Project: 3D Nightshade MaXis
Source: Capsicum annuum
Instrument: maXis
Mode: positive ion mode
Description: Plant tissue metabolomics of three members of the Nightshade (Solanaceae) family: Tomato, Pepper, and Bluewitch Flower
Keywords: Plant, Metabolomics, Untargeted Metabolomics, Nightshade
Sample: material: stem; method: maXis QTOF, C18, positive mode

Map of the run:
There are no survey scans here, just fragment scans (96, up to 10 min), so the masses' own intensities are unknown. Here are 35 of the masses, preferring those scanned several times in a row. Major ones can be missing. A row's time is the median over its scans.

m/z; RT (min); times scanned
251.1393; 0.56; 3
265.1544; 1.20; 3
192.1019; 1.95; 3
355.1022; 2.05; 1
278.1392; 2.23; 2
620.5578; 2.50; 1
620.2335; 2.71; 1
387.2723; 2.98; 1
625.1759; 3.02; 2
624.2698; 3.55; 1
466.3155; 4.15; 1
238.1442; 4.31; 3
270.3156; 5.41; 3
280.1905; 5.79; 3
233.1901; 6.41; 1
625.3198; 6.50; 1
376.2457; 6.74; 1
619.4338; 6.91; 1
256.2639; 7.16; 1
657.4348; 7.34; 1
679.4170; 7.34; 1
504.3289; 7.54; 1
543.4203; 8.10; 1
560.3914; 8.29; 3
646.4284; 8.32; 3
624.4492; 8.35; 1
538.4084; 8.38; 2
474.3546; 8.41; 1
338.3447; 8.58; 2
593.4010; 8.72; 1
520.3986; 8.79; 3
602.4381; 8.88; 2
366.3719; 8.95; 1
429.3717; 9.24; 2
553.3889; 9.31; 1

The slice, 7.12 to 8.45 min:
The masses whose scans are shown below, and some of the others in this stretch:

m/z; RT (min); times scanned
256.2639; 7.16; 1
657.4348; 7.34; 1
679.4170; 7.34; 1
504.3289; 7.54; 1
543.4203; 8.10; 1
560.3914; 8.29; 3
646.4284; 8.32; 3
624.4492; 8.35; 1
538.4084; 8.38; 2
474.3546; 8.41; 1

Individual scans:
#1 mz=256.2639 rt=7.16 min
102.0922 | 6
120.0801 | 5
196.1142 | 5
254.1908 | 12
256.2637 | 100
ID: Best ion formula, uncertain: C16H34NO+. This scan alone may not settle the call.

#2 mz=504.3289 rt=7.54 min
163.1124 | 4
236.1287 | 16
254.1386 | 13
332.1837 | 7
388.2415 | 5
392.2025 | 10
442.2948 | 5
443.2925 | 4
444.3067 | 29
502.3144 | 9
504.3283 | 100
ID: C27H47NNaO6+; most likely C27H47NO6 as [M+Na]+. No structure assigned. This scan alone may not settle the call. Confidence 0.86.
Annotated peaks: m/z 504.3283 C27H47NNaO6+ (precursor); m/z 444.3067 C25H43NNaO4+ loss of C2H4O2; m/z 392.2025 C19H31NNaO6+; m/z 332.1837 C17H27NNaO4+; m/z 254.1386 C13H20NO4+; m/z 236.1287 C13H18NO3+; m/z 163.1124 C11H15O+

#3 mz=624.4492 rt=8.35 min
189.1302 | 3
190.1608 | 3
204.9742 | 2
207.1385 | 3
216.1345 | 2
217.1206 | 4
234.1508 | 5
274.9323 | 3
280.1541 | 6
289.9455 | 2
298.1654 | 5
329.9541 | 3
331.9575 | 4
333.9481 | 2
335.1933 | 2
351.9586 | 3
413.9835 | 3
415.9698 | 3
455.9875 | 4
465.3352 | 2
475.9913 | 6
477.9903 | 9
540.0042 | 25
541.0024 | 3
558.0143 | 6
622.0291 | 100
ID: Best ion formula, uncertain: C35H62NO8+. This ion alone may not settle the call. Much of the strong signal is not assigned to this ion.

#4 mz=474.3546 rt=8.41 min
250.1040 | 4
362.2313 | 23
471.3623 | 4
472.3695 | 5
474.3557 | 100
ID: Best ion formula, uncertain: C29H48NO4+. Confidence 0.64.
Annotated peaks: m/z 474.3557 C29H48NO4+ (precursor); m/z 362.2313 C21H32NO4+

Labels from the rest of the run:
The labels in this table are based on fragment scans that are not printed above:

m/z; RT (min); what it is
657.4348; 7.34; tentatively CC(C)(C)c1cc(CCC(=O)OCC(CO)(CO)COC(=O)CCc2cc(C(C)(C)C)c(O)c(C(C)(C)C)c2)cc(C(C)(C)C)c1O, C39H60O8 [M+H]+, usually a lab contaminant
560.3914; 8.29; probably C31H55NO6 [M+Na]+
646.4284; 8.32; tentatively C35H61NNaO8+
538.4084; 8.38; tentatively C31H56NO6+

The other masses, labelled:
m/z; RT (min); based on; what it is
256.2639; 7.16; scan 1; tentatively C16H34NO+
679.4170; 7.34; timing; probably [M+Na]+ of the molecule that gives 657.4348 (C39H60O8), usually a lab contaminant
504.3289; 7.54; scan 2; probably C27H47NO6 [M+Na]+
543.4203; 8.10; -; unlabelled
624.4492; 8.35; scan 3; tentatively C35H62NO8+ (the spectrum may be mixed)
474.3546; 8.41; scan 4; tentatively C29H48NO4+

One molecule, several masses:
- At 7.34 min, 2 masses probably come from one molecule, tentatively CC(C)(C)c1cc(CCC(=O)OCC(CO)(CO)COC(=O)CCc2cc(C(C)(C)C)c(O)c(C(C)(C)C)c2)cc(C(C)(C)C)c1O (C39H60O8), usually a lab contaminant: 657.4348 [M+H]+ and 679.4170 [M+Na]+.